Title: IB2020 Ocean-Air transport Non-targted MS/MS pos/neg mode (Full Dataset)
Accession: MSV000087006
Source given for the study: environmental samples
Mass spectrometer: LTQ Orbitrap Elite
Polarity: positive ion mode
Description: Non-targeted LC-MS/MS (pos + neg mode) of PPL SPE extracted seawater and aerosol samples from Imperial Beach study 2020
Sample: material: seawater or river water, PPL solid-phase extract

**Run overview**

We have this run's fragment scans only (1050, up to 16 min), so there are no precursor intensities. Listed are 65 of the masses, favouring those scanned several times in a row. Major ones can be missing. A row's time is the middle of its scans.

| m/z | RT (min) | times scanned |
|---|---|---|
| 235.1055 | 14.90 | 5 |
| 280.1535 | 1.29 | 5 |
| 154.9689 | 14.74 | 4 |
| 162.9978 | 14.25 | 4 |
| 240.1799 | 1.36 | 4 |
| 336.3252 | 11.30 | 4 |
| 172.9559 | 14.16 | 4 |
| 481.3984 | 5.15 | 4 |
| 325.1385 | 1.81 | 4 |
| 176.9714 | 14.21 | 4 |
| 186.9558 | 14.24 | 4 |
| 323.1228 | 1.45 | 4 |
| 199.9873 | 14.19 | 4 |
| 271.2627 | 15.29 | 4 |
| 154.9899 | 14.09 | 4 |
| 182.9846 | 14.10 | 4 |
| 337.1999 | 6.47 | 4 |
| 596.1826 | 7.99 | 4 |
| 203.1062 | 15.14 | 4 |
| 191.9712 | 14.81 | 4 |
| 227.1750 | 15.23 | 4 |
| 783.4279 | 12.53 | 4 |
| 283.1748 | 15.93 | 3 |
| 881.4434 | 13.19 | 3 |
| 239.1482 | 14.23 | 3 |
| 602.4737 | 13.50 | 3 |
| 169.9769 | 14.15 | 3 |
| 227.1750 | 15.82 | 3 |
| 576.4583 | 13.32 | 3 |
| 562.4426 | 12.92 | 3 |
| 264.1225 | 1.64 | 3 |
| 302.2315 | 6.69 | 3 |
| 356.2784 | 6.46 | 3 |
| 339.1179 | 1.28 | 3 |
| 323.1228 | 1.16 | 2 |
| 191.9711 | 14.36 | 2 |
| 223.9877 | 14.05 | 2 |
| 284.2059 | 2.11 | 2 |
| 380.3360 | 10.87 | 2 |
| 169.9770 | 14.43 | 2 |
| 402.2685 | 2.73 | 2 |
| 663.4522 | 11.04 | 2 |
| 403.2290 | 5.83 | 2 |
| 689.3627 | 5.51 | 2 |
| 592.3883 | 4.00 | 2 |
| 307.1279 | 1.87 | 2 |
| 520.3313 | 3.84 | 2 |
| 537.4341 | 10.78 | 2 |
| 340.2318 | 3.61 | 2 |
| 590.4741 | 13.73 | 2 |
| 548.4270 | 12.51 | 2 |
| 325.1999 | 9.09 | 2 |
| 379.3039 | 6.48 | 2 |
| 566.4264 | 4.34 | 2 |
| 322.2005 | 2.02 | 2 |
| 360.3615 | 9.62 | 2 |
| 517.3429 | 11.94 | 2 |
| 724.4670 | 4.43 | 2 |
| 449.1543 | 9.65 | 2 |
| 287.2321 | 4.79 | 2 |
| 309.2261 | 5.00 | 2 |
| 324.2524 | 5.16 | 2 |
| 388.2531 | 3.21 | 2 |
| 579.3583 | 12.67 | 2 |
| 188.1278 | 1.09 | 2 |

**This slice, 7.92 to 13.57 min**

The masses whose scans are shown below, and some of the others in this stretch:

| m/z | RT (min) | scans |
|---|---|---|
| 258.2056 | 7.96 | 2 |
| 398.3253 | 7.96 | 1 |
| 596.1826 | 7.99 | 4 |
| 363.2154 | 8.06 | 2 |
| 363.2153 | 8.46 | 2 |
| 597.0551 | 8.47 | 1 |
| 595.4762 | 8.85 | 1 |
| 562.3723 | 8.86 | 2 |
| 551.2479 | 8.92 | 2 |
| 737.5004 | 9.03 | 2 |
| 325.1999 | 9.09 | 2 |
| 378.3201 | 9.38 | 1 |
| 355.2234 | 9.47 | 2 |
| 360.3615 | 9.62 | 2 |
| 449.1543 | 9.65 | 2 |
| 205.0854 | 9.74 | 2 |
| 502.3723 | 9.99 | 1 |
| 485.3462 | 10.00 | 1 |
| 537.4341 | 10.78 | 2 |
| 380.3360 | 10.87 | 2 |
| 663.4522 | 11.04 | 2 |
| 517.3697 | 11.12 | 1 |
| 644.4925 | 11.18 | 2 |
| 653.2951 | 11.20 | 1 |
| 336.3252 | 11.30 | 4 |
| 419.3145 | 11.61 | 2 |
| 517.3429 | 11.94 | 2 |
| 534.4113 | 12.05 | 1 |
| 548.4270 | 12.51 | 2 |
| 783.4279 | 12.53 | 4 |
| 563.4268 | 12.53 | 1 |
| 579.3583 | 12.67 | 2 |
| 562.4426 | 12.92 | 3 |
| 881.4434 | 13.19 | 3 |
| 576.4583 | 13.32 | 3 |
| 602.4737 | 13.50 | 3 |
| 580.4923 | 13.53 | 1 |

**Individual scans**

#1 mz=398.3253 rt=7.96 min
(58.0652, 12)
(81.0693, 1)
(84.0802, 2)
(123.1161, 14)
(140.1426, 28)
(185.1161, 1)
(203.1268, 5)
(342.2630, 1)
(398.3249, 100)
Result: The ion is C23H44NO4+. (p = 1.00). Likely class: Fatty Acyls.
Peak formulas, by exact mass: m/z 398.3249 precursor | m/z 203.1268 C10H19O4+ | m/z 140.1426 C9H18N+ | m/z 123.1161 C9H15+ | m/z 84.0802 C5H10N+ | m/z 81.0693 C6H9+ | m/z 58.0652 C3H8N+

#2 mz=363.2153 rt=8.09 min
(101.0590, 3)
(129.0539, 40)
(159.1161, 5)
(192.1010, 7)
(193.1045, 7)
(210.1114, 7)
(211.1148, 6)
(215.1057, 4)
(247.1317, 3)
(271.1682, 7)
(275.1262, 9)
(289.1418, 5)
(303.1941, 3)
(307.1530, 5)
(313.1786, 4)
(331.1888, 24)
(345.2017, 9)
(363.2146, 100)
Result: Likely formula C21H30O5 ([M+H]+, ion C21H31O5+). (p = 0.78).
Peak formulas, by exact mass: m/z 363.2146 precursor | m/z 331.1888 C20H27O4+ (CH4O lost) | m/z 313.1786 C20H25O3+ | m/z 307.1530 C17H23O5+ (C4H8 lost) | m/z 303.1941 C19H27O3+ (C2H4O2 lost) | m/z 289.1418 C17H21O4+ (C4H10O lost) | m/z 275.1262 C16H19O4+ (C5H12O lost) | m/z 271.1682 C18H23O2+ (C3H8O3 lost) | m/z 247.1317 C15H19O3+ | m/z 215.1057 C14H15O2+ | m/z 159.1161 C12H15+ | m/z 129.0539 C6H9O3+ | m/z 101.0590 C5H9O2+

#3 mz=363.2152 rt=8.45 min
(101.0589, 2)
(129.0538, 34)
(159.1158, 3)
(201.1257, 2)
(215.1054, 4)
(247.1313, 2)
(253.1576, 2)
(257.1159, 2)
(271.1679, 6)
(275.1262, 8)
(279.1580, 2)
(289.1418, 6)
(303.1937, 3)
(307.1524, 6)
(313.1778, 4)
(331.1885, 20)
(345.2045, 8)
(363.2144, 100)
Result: Likely formula C21H30O5 ([M+H]+, ion C21H31O5+). (p = 0.80).
Peak formulas, by exact mass: m/z 363.2144 precursor | m/z 345.2045 C21H29O4+ (H2O lost) | m/z 331.1885 C20H27O4+ (CH4O lost) | m/z 313.1778 C20H25O3+ | m/z 307.1524 C17H23O5+ (C4H8 lost) | m/z 303.1937 C19H27O3+ (C2H4O2 lost) | m/z 289.1418 C17H21O4+ (C4H10O lost) | m/z 279.1580 C16H23O4+ (C5H8O lost) | m/z 275.1262 C16H19O4+ (C5H12O lost) | m/z 271.1679 C18H23O2+ (C3H8O3 lost) | m/z 253.1576 C18H21O+ | m/z 247.1313 C15H19O3+ | m/z 215.1054 C14H15O2+ | m/z 201.1257 C14H17O+ | m/z 159.1158 C12H15+ | m/z 129.0538 C6H9O3+ | m/z 101.0589 C5H9O2+

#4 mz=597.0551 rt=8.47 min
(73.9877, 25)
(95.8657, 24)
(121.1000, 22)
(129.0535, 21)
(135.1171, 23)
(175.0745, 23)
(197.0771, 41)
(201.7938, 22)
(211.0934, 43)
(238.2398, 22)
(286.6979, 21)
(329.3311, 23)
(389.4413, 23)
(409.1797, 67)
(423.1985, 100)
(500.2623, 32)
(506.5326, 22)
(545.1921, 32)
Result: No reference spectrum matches. Formula: undetermined. Small ions: 129.0535 C6H9O3+, 121.1000 C9H13+.

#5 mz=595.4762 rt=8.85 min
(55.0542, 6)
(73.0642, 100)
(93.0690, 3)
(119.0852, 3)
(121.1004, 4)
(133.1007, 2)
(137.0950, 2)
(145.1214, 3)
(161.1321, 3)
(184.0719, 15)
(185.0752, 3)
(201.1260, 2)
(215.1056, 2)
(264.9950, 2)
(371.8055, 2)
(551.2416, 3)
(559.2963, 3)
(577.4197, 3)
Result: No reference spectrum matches. Tentative formulas, best first: C32H67O9+ 0.66. Top candidate: [M+H]+ of C32H66O9. If C32H67O9+: fragments: 73.0642 C4H9O+, 55.0542 C4H7+.

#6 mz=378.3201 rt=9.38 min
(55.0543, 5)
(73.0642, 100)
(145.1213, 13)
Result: The ion is C20H44NO5+. (p = 0.98).
Structure candidates, most likely first: 1,6,11,16,21-pentaoxacyclopentacosane, C1CCOCCCCOCCCCOCCCCOCCCCOC1 as [M+NH4]+ 0.49 | 4-[4-[4-[4-(4-aminobutoxy)butoxy]butoxy]butoxy]butan-1-ol, NCCCCOCCCCOCCCCOCCCCOCCCCO as [M+H]+ 0.06 | none of these 0.45
Peak formulas, by exact mass: m/z 145.1213 C8H17O2+ | m/z 73.0642 C4H9O+ | m/z 55.0543 C4H7+

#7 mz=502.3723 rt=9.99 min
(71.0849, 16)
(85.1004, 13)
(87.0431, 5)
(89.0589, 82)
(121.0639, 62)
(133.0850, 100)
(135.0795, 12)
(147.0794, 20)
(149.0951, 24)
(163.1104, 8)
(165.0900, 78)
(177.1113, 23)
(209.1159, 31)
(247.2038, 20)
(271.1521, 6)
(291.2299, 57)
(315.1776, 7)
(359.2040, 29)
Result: The ion is C27H52NO7+. (p = 1.00). Likely class: Benzene and substituted derivatives.
Peak formulas, by exact mass: m/z 359.2040 C18H31O7+ | m/z 315.1776 C16H27O6+ | m/z 271.1521 C14H23O5+ | m/z 247.2038 C17H27O+ | m/z 209.1159 C12H17O3+ | m/z 165.0900 C10H13O2+ | m/z 163.1104 C11H15O+ | m/z 149.0951 C10H13O+ | m/z 147.0794 C10H11O+ | m/z 135.0795 C9H11O+ | m/z 121.0639 C8H9O+ | m/z 87.0431 C4H7O2+ | m/z 85.1004 C6H13+ | m/z 71.0849 C5H11+

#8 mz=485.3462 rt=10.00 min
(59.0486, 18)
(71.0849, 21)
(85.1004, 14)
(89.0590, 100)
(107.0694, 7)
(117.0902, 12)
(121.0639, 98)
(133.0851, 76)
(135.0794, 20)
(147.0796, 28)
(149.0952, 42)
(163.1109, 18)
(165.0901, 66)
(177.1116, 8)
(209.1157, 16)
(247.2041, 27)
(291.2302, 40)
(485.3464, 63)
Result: Tentatively CCCCCCCCCc1ccc(OCCOCCOCCOCCOCCOCCO)cc1 or a related isomer (C27H48O7, [M+H]+). (p = 0.51).
Structure candidates for C27H48O7 [M+H]+, most likely first: CCCCCCCCCc1ccc(OCCOCCOCCOCCOCCOCCO)cc1 0.12 | CCCCCCC(C)(C)c1ccc(OCCOCCOCCOCCOCCOCCO)cc1 0.12 | none of these 0.76
Peak formulas, by exact mass: m/z 485.3464 precursor | m/z 291.2302 C19H31O2+ | m/z 247.2041 C17H27O+ | m/z 209.1157 C12H17O3+ | m/z 165.0901 C10H13O2+ | m/z 163.1109 C11H15O+ | m/z 149.0952 C10H13O+ | m/z 147.0796 C10H11O+ | m/z 135.0794 C9H11O+ | m/z 121.0639 C8H9O+ | m/z 117.0902 C6H13O2+ | m/z 107.0694 C4H11O3+ | m/z 85.1004 C6H13+ | m/z 71.0849 C5H11+ | m/z 59.0486 C3H7O+

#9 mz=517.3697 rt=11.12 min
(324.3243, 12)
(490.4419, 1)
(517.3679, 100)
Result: The ion is C26H54NaO8+. This ion alone may not settle the call.

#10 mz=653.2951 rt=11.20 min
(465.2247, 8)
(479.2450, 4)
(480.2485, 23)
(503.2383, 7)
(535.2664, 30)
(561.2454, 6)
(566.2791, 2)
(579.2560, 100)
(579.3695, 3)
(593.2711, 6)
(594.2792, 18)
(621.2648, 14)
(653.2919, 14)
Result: Likely formula C37H40N4O7 ([M+H]+, ion C37H41N4O7+). (p = 0.95). Likely class: Tetrapyrroles and derivatives.
Structure candidates for C37H40N4O7 [M+H]+, most likely first: C=Cc1c(C)c2cc3nc(c4c5nc(cc6[nH]c(cc1[nH]2)c(C)c6CC)C(C)=C5C(=O)OC4(OC)C(=O)OC)C(CCC(=O)OC)C3C 0.30 | C=Cc1c2[nH]c(c1C)C=C1N=C(C(=C(O)C(=O)OC)C3=NC(=CC4=NC(=C2)C(C)=C4CC)C(C)=C3C(=O)OC)C(CCC(=O)OC)C1C 0.24 | CCC1=C(C=O)c2cc3[nH]c(cc4nc(c5c6[nH]c(cc1n2)c(C)c6C(=O)C5(OC)C(=O)OC)C(CCC(=O)OC)C4C)c(C)c3CC (in silico) 0.03 | none of these 0.43
Peak formulas, by exact mass: m/z 653.2919 precursor | m/z 594.2792 C35H38N4O5+• | m/z 593.2711 C35H37N4O5+ (C2H4O2 lost) | m/z 579.2560 C34H35N4O5+ (C3H6O2 lost) | m/z 561.2454 C34H33N4O4+ (C3H8O3 lost) | m/z 479.2450 C35H31N2+

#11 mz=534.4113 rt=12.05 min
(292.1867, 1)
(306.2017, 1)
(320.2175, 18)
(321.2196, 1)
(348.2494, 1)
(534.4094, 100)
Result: Likely formula C30H57NO5 ([M+Na]+, ion C30H57NNaO5+). (p = 0.99). Likely class: Carboxylic acids and derivatives.
Structure candidates for C30H57NO5 [M+Na]+, most likely first: 2-(8-tridecanoyloxypentadecanoylamino)acetic acid, CCCCCCCCCCCCC(=O)OC(CCCCCCC)CCCCCCC(=O)NCC(=O)O 0.21 | CC(C)CCCCCCCCCC(=O)OC(CCCCCCCCCC(C)C)CC(=O)NCC(=O)O (in silico) 0.04 | 5-dodecoxy-5-oxo-2-(tridecanoylamino)pentanoic acid, CCCCCCCCCCCCOC(=O)CCC(NC(=O)CCCCCCCCCCCC)C(=O)O 0.03 | none of these 0.72
Peak formulas, by exact mass: m/z 534.4094 precursor | m/z 348.2494 C19H35NNaO3+ | m/z 320.2175 C17H31NNaO3+

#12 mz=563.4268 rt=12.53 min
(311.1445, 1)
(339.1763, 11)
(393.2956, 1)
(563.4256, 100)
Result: The ion is C32H60NaO6+. (p = 0.91).
Peak formulas, by exact mass: m/z 563.4256 precursor | m/z 393.2956 C22H42NaO4+ | m/z 339.1763 C16H28NaO6+ | m/z 311.1445 C14H24NaO6+

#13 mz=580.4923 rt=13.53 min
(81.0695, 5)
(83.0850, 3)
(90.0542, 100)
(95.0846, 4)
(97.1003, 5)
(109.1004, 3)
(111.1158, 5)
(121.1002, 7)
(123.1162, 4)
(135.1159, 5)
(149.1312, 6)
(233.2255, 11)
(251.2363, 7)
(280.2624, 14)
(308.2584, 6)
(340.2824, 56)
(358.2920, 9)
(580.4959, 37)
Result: Likely formula C35H65NO5 ([M+H]+, ion C35H66NO5+). (p = 0.98). Likely class: Carboxylic acids and derivatives.
Structure candidates for C35H65NO5 [M+H]+, most likely first: COC(=O)CNC(=O)CC(CCCCCCCCCCCC(C)C)OC(=O)CCC=CCCCCCCCC(C)C 0.46 | none of these 0.54
Peak formulas, by exact mass: m/z 580.4959 precursor | m/z 358.2920 C20H40NO4+ | m/z 340.2824 C20H38NO3+ | m/z 280.2624 C18H34NO+ | m/z 251.2363 C17H31O+ | m/z 233.2255 C17H29+ | m/z 149.1312 C11H17+ | m/z 135.1159 C10H15+ | m/z 121.1002 C9H13+ | m/z 111.1158 C8H15+ | m/z 97.1003 C7H13+ | m/z 95.0846 C7H11+ | m/z 90.0542 C3H8NO2+ | m/z 81.0695 C6H9+

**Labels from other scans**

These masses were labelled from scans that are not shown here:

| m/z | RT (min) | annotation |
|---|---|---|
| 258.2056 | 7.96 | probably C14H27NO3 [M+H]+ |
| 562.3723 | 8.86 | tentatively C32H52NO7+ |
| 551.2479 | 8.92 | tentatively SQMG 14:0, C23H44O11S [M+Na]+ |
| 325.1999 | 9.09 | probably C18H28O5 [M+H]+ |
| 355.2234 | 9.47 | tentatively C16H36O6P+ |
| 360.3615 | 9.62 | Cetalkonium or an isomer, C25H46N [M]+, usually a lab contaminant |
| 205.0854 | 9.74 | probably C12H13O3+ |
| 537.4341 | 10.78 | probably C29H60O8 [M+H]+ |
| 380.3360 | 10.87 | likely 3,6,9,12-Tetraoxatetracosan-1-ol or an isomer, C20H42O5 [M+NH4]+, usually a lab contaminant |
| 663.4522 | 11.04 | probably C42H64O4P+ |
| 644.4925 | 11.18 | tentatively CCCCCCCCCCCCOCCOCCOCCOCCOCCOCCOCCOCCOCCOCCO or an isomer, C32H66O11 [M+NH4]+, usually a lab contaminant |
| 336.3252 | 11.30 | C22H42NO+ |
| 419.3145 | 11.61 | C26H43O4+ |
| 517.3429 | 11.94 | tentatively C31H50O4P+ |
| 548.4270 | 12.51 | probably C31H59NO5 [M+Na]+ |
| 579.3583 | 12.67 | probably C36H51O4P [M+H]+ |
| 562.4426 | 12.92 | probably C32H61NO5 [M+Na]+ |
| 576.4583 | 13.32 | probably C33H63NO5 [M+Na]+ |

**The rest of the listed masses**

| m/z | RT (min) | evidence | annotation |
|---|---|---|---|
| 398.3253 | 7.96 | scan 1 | C23H44NO4+ |
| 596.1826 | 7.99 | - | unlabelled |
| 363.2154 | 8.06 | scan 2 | probably C21H30O5 [M+H]+ |
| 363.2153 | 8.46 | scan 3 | probably C21H30O5 [M+H]+ |
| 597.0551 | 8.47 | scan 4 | unlabelled |
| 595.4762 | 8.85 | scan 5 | unlabelled |
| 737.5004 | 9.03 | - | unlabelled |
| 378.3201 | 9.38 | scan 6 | C20H44NO5+ |
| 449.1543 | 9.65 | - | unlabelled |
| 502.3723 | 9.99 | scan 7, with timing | probably [M+NH4]+ of the molecule that gives 485.3462 (tentatively CCCCCCCCCc1ccc(OCCOCCOCCOCCOCCOCCO)cc1 or an isomer), usually a lab contaminant |
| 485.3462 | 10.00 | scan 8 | tentatively CCCCCCCCCc1ccc(OCCOCCOCCOCCOCCOCCO)cc1 or an isomer, C27H48O7 [M+H]+, usually a lab contaminant |
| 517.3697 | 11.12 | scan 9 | probably C26H54NaO8+ |
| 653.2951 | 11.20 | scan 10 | probably C37H40N4O7 [M+H]+ |
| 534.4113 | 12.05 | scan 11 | probably C30H57NO5 [M+Na]+ |
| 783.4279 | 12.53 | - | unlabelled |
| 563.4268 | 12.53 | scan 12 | C32H60NaO6+ |
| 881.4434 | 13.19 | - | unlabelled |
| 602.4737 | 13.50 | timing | probably [M+Na]+ of the molecule that gives 580.4923 (C35H65NO5) |
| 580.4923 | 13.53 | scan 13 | probably C35H65NO5 [M+H]+ |

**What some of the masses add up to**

- At 10.00 min, 2 masses probably come from one molecule, tentatively CCCCCCCCCc1ccc(OCCOCCOCCOCCOCCOCCO)cc1 or an isomer (C27H48O7), usually a lab contaminant: 485.3462 [M+H]+ and 502.3723 [M+NH4]+.
- At 13.53 min, 2 masses probably come from one molecule, C35H65NO5: 580.4923 [M+H]+ and 602.4737 [M+Na]+.